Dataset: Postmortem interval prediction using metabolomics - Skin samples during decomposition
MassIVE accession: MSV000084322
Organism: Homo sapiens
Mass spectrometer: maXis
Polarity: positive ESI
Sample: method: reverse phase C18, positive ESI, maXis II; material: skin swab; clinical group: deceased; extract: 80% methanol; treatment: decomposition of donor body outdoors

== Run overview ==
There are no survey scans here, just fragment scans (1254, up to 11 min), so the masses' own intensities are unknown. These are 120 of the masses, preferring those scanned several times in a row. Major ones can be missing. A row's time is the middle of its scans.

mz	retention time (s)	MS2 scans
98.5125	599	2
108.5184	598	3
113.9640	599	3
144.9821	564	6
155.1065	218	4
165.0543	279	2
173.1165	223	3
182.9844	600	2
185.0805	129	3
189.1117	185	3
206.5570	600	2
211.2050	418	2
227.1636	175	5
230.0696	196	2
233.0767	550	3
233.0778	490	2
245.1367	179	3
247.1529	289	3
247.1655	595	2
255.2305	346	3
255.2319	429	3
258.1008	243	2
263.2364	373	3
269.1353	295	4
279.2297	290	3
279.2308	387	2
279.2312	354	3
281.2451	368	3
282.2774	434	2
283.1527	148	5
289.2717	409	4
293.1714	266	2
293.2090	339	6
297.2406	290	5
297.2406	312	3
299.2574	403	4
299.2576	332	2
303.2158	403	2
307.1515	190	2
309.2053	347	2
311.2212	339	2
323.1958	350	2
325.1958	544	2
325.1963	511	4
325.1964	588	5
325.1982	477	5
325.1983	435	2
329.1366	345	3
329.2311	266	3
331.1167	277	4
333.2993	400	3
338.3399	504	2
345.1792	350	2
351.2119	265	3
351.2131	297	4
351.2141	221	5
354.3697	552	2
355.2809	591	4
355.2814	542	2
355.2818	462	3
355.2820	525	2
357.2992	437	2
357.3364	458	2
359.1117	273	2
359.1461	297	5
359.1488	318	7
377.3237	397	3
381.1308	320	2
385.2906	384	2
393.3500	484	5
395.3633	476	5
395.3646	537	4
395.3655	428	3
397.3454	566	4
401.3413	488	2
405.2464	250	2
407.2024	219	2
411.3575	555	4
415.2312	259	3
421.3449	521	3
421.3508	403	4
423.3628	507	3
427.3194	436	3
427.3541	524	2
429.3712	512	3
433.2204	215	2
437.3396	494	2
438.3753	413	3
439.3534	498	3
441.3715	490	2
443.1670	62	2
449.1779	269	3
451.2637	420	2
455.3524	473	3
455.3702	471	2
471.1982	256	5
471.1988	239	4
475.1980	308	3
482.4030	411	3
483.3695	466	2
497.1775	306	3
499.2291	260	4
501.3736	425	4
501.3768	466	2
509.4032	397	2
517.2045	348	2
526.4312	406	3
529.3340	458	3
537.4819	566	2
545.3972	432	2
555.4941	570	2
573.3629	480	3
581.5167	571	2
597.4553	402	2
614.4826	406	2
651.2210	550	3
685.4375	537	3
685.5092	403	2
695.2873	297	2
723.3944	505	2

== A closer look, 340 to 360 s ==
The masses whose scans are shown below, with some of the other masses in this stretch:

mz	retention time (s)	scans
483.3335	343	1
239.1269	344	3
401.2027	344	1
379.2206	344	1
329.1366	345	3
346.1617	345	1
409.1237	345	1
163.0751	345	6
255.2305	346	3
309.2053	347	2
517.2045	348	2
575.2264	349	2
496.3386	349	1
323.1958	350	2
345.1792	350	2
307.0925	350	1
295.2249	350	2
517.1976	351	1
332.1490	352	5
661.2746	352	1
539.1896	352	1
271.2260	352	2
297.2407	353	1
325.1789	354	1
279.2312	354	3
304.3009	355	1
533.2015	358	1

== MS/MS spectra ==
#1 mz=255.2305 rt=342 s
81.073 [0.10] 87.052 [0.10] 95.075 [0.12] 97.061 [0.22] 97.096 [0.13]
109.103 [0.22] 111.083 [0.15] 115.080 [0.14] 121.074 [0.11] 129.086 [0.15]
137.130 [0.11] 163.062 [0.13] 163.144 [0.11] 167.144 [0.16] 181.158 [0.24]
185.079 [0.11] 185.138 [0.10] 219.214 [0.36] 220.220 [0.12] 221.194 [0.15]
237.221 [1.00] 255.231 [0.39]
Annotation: Composition C16H31O2+; not identified further. Some main peaks are unassigned, so the spectrum may be mixed.

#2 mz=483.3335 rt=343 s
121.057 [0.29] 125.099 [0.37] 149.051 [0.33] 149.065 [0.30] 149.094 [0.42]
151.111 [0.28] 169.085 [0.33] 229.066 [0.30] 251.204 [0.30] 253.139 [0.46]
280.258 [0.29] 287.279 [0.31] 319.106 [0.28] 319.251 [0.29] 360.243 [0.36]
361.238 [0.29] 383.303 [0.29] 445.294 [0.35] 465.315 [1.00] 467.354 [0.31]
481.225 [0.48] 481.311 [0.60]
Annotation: Losses from the precursor: C8H13NO5 to 280.258.

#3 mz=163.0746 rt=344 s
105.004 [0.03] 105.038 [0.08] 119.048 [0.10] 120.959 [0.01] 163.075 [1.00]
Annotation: Best ion formula, uncertain: C10H11O2+. May be an in-source fragment.

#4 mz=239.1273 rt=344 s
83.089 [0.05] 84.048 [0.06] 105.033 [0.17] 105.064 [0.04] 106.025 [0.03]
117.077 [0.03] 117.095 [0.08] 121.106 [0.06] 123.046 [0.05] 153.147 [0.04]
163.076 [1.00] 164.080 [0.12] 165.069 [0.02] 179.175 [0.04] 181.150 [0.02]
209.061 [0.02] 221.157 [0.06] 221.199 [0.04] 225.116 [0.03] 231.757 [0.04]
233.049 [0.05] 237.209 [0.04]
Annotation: Ion C13H19O4+, likely [M+H]+ of C13H18O4; structure open. Confidence 0.92. Likely class: Benzene and substituted derivatives. This scan alone may not settle the call.
Annotated peaks:
  105.033 C7H5O+ loss of C6H14O3
  163.076 C10H11O2+ loss of C3H8O2

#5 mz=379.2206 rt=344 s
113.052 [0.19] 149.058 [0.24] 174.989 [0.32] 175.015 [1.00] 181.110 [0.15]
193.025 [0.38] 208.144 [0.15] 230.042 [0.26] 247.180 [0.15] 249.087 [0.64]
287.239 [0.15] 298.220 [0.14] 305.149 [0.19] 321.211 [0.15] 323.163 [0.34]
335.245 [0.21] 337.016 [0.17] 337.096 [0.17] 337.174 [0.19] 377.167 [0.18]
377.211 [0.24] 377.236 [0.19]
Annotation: Losses from the precursor: C3H6 to 337.174, C5H8O4 to 247.180.

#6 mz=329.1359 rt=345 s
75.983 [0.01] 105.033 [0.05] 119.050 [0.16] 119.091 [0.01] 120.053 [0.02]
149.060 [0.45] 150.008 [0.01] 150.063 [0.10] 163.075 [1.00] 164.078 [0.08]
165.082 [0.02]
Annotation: Tentatively 2-(2-benzoyloxyethoxy)ethyl 4-methylbenzoate, Cc1ccc(C(=O)OCCOCCOC(=O)c2ccccc2)cc1 (C19H20O5, [M+H]+). Confidence 0.62.
Annotated peaks:
  105.033 C7H5O+
  119.050 C8H7O+
  149.060 C9H9O2+ loss of C10H12O3
  163.075 C10H11O2+ loss of C9H10O3
Ranked candidates for C19H20O5 [M+H]+:
  2-(2-benzoyloxyethoxy)ethyl 4-methylbenzoate, Cc1ccc(C(=O)OCCOCCOC(=O)c2ccccc2)cc1 (0.62)
  not listed (0.38)

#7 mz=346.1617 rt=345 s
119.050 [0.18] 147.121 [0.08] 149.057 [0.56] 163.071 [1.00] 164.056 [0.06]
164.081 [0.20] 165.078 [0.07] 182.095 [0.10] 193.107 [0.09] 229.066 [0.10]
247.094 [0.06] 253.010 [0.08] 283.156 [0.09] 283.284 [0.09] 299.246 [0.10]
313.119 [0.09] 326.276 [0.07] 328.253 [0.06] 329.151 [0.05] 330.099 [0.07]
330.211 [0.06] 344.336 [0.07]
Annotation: Best ion formula, uncertain: C19H24NO5+. This scan alone may not settle the call. Some main peaks are unassigned, so the spectrum may be mixed.

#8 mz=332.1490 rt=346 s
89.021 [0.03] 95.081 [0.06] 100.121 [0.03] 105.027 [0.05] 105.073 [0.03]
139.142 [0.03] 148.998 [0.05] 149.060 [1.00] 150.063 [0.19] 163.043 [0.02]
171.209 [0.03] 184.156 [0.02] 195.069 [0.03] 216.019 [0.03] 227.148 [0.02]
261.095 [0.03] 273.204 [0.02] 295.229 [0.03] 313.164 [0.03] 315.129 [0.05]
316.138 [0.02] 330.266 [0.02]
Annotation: Composition C18H22NO5+; not identified further. This scan alone may not settle the call. Confidence 0.90.
Annotated peaks:
  149.060 C9H9O2+ loss of C9H13NO3

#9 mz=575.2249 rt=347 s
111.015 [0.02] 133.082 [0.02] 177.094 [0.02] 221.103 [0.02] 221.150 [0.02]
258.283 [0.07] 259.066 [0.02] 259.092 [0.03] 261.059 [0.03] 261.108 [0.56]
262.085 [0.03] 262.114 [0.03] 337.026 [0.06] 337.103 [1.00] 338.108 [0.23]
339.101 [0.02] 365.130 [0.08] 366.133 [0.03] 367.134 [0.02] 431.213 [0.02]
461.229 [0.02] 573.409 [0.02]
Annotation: Ion C31H36NaO9+, likely [M+Na]+ of C31H36O9; structure open. This scan alone may not settle the call. Confidence 0.74.
Annotated peaks:
  261.108 C13H18NaO4+
  337.103 C18H18NaO5+

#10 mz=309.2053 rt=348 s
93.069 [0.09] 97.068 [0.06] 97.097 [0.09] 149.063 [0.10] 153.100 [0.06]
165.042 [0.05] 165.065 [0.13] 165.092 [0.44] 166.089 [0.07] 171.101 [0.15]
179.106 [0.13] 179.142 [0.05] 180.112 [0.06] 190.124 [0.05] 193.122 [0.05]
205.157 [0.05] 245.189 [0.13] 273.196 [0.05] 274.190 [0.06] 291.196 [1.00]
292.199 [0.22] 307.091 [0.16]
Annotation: Best ion formula, uncertain: C18H29O4+. Confidence 0.72.
Annotated peaks:
  93.069 C7H9+
  165.092 C10H13O2+ loss of C8H16O2
  171.101 C9H15O3+ loss of C9H14O
  179.106 C11H15O2+ loss of C7H14O2
  179.142 C12H19O+ loss of C6H10O3
  193.122 C12H17O2+ loss of C6H12O2
  205.157 C14H21O+ loss of C4H8O3
  245.189 C17H25O+ loss of CH2O2 + H2O
  291.196 C18H27O3+ loss of H2O
Ranked candidates for C18H28O4 [M+H]+:
  C=CCC1OC2OC3(C)CCC4C(C)CCC(C1C)C24OO3 (0.20)
  C1CCC2C(C1)OOC1C2CCC2OOC3CCCCC3C21 (0.06)
  2,4-dihydroxy-6-undecylbenzoic acid, CCCCCCCCCCCc1cc(O)cc(O)c1C(=O)O (0.04)
  not listed (0.70)

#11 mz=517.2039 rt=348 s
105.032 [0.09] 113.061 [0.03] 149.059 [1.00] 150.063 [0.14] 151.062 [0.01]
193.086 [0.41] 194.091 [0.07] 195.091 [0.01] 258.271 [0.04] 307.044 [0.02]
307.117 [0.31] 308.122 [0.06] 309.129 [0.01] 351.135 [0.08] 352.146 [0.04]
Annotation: Best ion formula, uncertain: C27H33O10+. Confidence 0.90. Likely class: Benzene and substituted derivatives.
Annotated peaks:
  105.032 C7H5O+
  149.059 C9H9O2+
  193.086 C11H13O3+
  307.117 C16H19O6+
  351.135 C25H19O2+
Ranked candidates for C27H32O10 [M+H]+:
  O=C(CCCC(=O)OCCOCCOC(=O)c1ccccc1)OCCOCCOC(=O)c1ccccc1 (in silico) (0.15)
  CC(C)(C(=O)OCCOCCOC(=O)c1ccccc1)C(=O)OCCOCCOC(=O)c1ccccc1 (in silico) (0.03)
  not listed (0.82)

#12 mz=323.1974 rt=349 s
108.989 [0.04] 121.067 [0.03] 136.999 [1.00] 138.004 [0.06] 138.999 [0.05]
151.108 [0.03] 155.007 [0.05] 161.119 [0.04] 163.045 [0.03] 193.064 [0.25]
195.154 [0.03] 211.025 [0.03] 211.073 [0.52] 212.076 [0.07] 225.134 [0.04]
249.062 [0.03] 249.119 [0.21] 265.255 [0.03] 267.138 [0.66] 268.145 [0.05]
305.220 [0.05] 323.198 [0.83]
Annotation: Tentatively butyl 3-dibutoxyphosphorylpropanoate, CCCCOC(=O)CCP(=O)(OCCCC)OCCCC (C15H31O5P, [M+H]+). This scan alone may not settle the call. Confidence 0.68.
Annotated peaks:
  136.999 C3H6O4P+ loss of C12H26O
  193.064 C7H14O4P+ loss of C8H18O
  211.073 C7H16O5P+ loss of C8H16
  267.138 C11H24O5P+ loss of C4H8
  323.198 precursor
Ranked candidates for C15H31O5P [M+H]+:
  butyl 3-dibutoxyphosphorylpropanoate, CCCCOC(=O)CCP(=O)(OCCCC)OCCCC (0.68)
  not listed (0.32)

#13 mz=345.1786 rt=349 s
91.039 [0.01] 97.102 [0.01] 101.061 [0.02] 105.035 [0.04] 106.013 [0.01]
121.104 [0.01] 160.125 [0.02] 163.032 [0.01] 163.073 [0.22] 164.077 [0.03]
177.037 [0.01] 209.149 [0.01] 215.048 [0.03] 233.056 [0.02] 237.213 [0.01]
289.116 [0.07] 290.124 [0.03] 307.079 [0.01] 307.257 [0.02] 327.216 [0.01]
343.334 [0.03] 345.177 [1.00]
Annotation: Comes out with scan 12, and the two masses fit one molecule, C15H31O5P, as [M+H]+ there and [M+Na]+ here. Going by this scan only: Ion C19H25N2O4+, likely [M+H]+ of C19H24N2O4; structure open. This scan alone may not settle the call. Confidence 0.72.
Annotated peaks:
  91.039 C3H7O3+
  97.102 C7H13+
  101.061 C5H9O2+
  105.035 C7H5O+
  106.013 C2H4NO4+
  163.073 C5H11N2O4+ loss of C14H14
  215.048 C11H7N2O3+ loss of C8H18O
  233.056 C11H9N2O4+ loss of C8H16
  289.116 C15H17N2O4+ loss of C4H8
  345.177 precursor

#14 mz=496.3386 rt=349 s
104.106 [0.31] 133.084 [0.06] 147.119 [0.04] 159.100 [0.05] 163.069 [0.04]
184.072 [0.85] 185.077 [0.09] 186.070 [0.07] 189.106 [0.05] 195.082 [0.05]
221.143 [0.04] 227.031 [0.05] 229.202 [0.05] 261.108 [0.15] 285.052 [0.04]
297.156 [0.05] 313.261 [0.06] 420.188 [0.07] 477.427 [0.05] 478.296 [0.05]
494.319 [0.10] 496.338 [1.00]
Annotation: LPC 16:0, C24H50NO7P, [M+H]+; lysophosphatidylcholine by its class-specific fragments. Branching and the place of the chain on the backbone are not determined.
Annotated peaks:
  104.106 C5H14NO+
  147.119 C11H15+
  159.100 C8H15O3+
  184.072 C5H15NO4P+
  195.082 C14H11O+
  227.031 C6H12O7P+
  261.108 C8H22O7P+
  496.338 precursor

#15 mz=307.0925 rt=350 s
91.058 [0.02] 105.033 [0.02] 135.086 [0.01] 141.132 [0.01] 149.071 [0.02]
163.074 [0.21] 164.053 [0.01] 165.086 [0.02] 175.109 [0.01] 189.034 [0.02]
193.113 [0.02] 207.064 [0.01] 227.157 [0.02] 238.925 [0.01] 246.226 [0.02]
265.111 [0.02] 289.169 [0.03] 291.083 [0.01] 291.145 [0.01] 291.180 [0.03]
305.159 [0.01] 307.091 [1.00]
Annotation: Best ion formula, uncertain: C17H16NaO4+. This scan alone may not settle the call. Confidence 0.85.
Annotated peaks:
  105.033 C7H5O+
  307.091 precursor
Ranked candidates for C17H16O4 [M+Na]+:
  CC(COC(=O)c1ccccc1)OC(=O)c1ccccc1 (0.17)
  3-benzoyloxypropyl benzoate, O=C(OCCCOC(=O)c1ccccc1)c1ccccc1 (0.10)
  not listed (0.73)

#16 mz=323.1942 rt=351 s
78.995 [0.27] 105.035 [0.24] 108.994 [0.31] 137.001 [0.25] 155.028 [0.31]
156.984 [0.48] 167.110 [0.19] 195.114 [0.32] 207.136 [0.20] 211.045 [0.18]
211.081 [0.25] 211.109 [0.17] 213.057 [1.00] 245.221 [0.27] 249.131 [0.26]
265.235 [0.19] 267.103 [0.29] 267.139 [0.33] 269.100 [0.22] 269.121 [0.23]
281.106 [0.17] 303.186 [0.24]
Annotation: Best ion formula, uncertain: C15H32O5P+. This scan alone may not settle the call. Some main peaks are unassigned, so the spectrum may be mixed.

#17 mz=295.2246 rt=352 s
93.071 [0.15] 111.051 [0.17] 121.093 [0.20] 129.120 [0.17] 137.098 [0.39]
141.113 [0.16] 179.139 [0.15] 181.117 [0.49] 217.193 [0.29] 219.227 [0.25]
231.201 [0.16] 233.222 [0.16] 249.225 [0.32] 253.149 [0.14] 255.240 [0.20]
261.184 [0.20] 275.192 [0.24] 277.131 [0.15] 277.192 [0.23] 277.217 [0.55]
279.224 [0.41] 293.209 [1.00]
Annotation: Composition C18H31O3+; not identified further. This scan alone may not settle the call. Some main peaks are unassigned, so the spectrum may be mixed.

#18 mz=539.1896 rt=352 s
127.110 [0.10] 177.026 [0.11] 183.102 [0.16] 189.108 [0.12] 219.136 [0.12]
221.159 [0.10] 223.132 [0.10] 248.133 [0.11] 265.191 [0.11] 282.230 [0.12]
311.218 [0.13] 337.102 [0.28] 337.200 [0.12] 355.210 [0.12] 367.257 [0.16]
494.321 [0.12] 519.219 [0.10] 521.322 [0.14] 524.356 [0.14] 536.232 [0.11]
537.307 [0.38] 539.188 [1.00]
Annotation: Best ion formula, uncertain: C27H32NaO10+. This ion alone may not settle the call.

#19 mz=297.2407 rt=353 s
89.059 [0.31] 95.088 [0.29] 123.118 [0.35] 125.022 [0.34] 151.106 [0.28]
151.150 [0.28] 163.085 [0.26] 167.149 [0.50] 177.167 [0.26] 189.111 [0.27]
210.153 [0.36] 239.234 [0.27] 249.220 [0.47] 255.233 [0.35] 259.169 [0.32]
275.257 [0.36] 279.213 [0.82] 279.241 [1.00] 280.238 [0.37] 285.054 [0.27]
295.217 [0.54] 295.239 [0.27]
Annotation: Best ion formula, uncertain: C18H33O3+. This scan alone may not settle the call. Some main peaks are unassigned, so the spectrum may be mixed.

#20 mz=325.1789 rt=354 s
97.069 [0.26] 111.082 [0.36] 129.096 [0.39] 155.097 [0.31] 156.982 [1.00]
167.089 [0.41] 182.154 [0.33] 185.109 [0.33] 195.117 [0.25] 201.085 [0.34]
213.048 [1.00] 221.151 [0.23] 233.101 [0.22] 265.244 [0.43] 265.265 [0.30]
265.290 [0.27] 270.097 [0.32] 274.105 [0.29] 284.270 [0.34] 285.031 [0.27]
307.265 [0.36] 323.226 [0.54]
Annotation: Best ion formula, uncertain: C14H30O6P+. This scan alone may not settle the call. Some main peaks are unassigned, so the spectrum may be mixed.

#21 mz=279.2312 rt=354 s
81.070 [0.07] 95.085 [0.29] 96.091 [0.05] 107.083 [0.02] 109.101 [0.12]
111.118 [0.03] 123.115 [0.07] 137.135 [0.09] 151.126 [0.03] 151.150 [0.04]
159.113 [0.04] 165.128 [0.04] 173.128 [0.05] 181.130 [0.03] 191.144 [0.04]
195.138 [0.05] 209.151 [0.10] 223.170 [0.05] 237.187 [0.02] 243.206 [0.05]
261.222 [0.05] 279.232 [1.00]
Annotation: Composition C18H31O2+; not identified further. Confidence 1.00. Likely class: Fatty Acyls.
Annotated peaks:
  81.070 C6H9+ loss of C12H22O2
  95.085 C7H11+ loss of C11H20O2
  109.101 C8H13+ loss of C10H18O2
  111.118 C8H15+ loss of C10H16O2
  123.115 C9H15+ loss of C9H16O2
  165.128 C11H17O+ loss of C7H14O
  191.144 C13H19O+ loss of C5H12O
  195.138 C12H19O2+ loss of C6H12
  223.170 C14H23O2+ loss of C4H8
  237.187 C15H25O2+ loss of C3H6
  261.222 C18H29O+ loss of H2O
  279.232 precursor

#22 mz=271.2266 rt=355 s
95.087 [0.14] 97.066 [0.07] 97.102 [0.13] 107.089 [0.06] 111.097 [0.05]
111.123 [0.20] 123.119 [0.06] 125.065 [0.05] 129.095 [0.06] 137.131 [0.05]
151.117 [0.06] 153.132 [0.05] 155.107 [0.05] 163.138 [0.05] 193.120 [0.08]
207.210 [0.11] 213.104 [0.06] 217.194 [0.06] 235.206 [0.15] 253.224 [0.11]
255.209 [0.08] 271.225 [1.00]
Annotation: Best ion formula, uncertain: C16H31O3+. This scan alone may not settle the call.

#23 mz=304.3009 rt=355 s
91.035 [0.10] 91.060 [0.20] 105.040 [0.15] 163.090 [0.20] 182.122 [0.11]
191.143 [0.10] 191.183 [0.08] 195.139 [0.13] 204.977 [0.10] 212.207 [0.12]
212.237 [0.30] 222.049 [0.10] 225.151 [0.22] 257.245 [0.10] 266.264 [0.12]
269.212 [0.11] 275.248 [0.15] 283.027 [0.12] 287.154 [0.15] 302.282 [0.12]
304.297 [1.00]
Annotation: Best ion formula, uncertain: C21H38N+. This scan alone may not settle the call. Some main peaks are unassigned, so the spectrum may be mixed.

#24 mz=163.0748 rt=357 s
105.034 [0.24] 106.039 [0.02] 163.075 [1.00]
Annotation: Composition C10H11O2+; not identified further. Confidence 1.00.
Annotated peaks:
  105.034 C7H5O+ loss of C3H6O
  163.075 precursor
Ranked candidates:
  Allyl benzoate, C=CCOC(=O)c1ccccc1 as [M+H]+ (0.38)
  Benzoylacetone, CC(=O)CC(=O)c1ccccc1 as [M+H]+ (0.11)
  3-hydroxypropyl benzoate, O=C(OCCCO)c1ccccc1 as [M+H-H2O]+ (0.06)
  not listed (0.45)

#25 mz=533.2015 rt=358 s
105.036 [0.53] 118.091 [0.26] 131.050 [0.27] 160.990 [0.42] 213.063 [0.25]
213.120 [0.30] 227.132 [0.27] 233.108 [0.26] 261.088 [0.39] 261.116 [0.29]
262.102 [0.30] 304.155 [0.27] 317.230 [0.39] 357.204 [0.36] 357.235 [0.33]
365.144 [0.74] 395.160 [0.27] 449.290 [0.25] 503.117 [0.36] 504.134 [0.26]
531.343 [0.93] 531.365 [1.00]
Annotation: Composition C26H26FN8O4+; not identified further. This scan alone may not settle the call.

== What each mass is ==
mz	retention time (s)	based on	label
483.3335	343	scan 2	unlabelled
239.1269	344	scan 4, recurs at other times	probably C13H18O4 [M+H]+ (perhaps background, or a peak's tail)
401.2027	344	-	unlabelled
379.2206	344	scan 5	unlabelled
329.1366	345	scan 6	tentatively 2-(2-benzoyloxyethoxy)ethyl 4-methylbenzoate, C19H20O5 [M+H]+, usually a lab contaminant
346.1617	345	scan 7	tentatively C19H24NO5+ (the spectrum may be mixed)
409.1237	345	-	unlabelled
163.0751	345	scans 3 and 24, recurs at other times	tentatively C10H11O2+ (perhaps background, or a peak's tail)
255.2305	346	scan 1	probably C16H31O2+ (the spectrum may be mixed)
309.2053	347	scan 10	tentatively C18H29O4+
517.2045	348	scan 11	tentatively C27H33O10+
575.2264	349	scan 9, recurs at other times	probably C31H36O9 [M+Na]+ (perhaps background, or a peak's tail)
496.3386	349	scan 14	LPC 16:0, C24H50NO7P [M+H]+
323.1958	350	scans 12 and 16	tentatively butyl 3-dibutoxyphosphorylpropanoate, C15H31O5P [M+H]+, usually a lab contaminant
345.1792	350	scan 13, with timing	probably C19H24N2O4 [M+H]+, though it may just be [M+Na]+ of the molecule that gives 323.1958 (tentatively butyl 3-dibutoxyphosphorylpropanoate), usually a lab contaminant
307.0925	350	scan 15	tentatively C17H16NaO4+
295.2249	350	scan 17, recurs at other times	probably C18H31O3+ (the spectrum may be mixed) (perhaps background, or a peak's tail)
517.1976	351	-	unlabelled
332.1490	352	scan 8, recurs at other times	probably C18H22NO5+ (perhaps background, or a peak's tail)
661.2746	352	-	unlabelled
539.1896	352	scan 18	tentatively C27H32NaO10+
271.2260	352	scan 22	tentatively C16H31O3+
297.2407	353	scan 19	tentatively C18H33O3+ (the spectrum may be mixed)
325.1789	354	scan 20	tentatively C14H30O6P+ (the spectrum may be mixed)
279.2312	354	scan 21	C18H31O2+
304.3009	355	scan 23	tentatively C21H38N+ (the spectrum may be mixed)
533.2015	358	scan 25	probably C26H26FN8O4+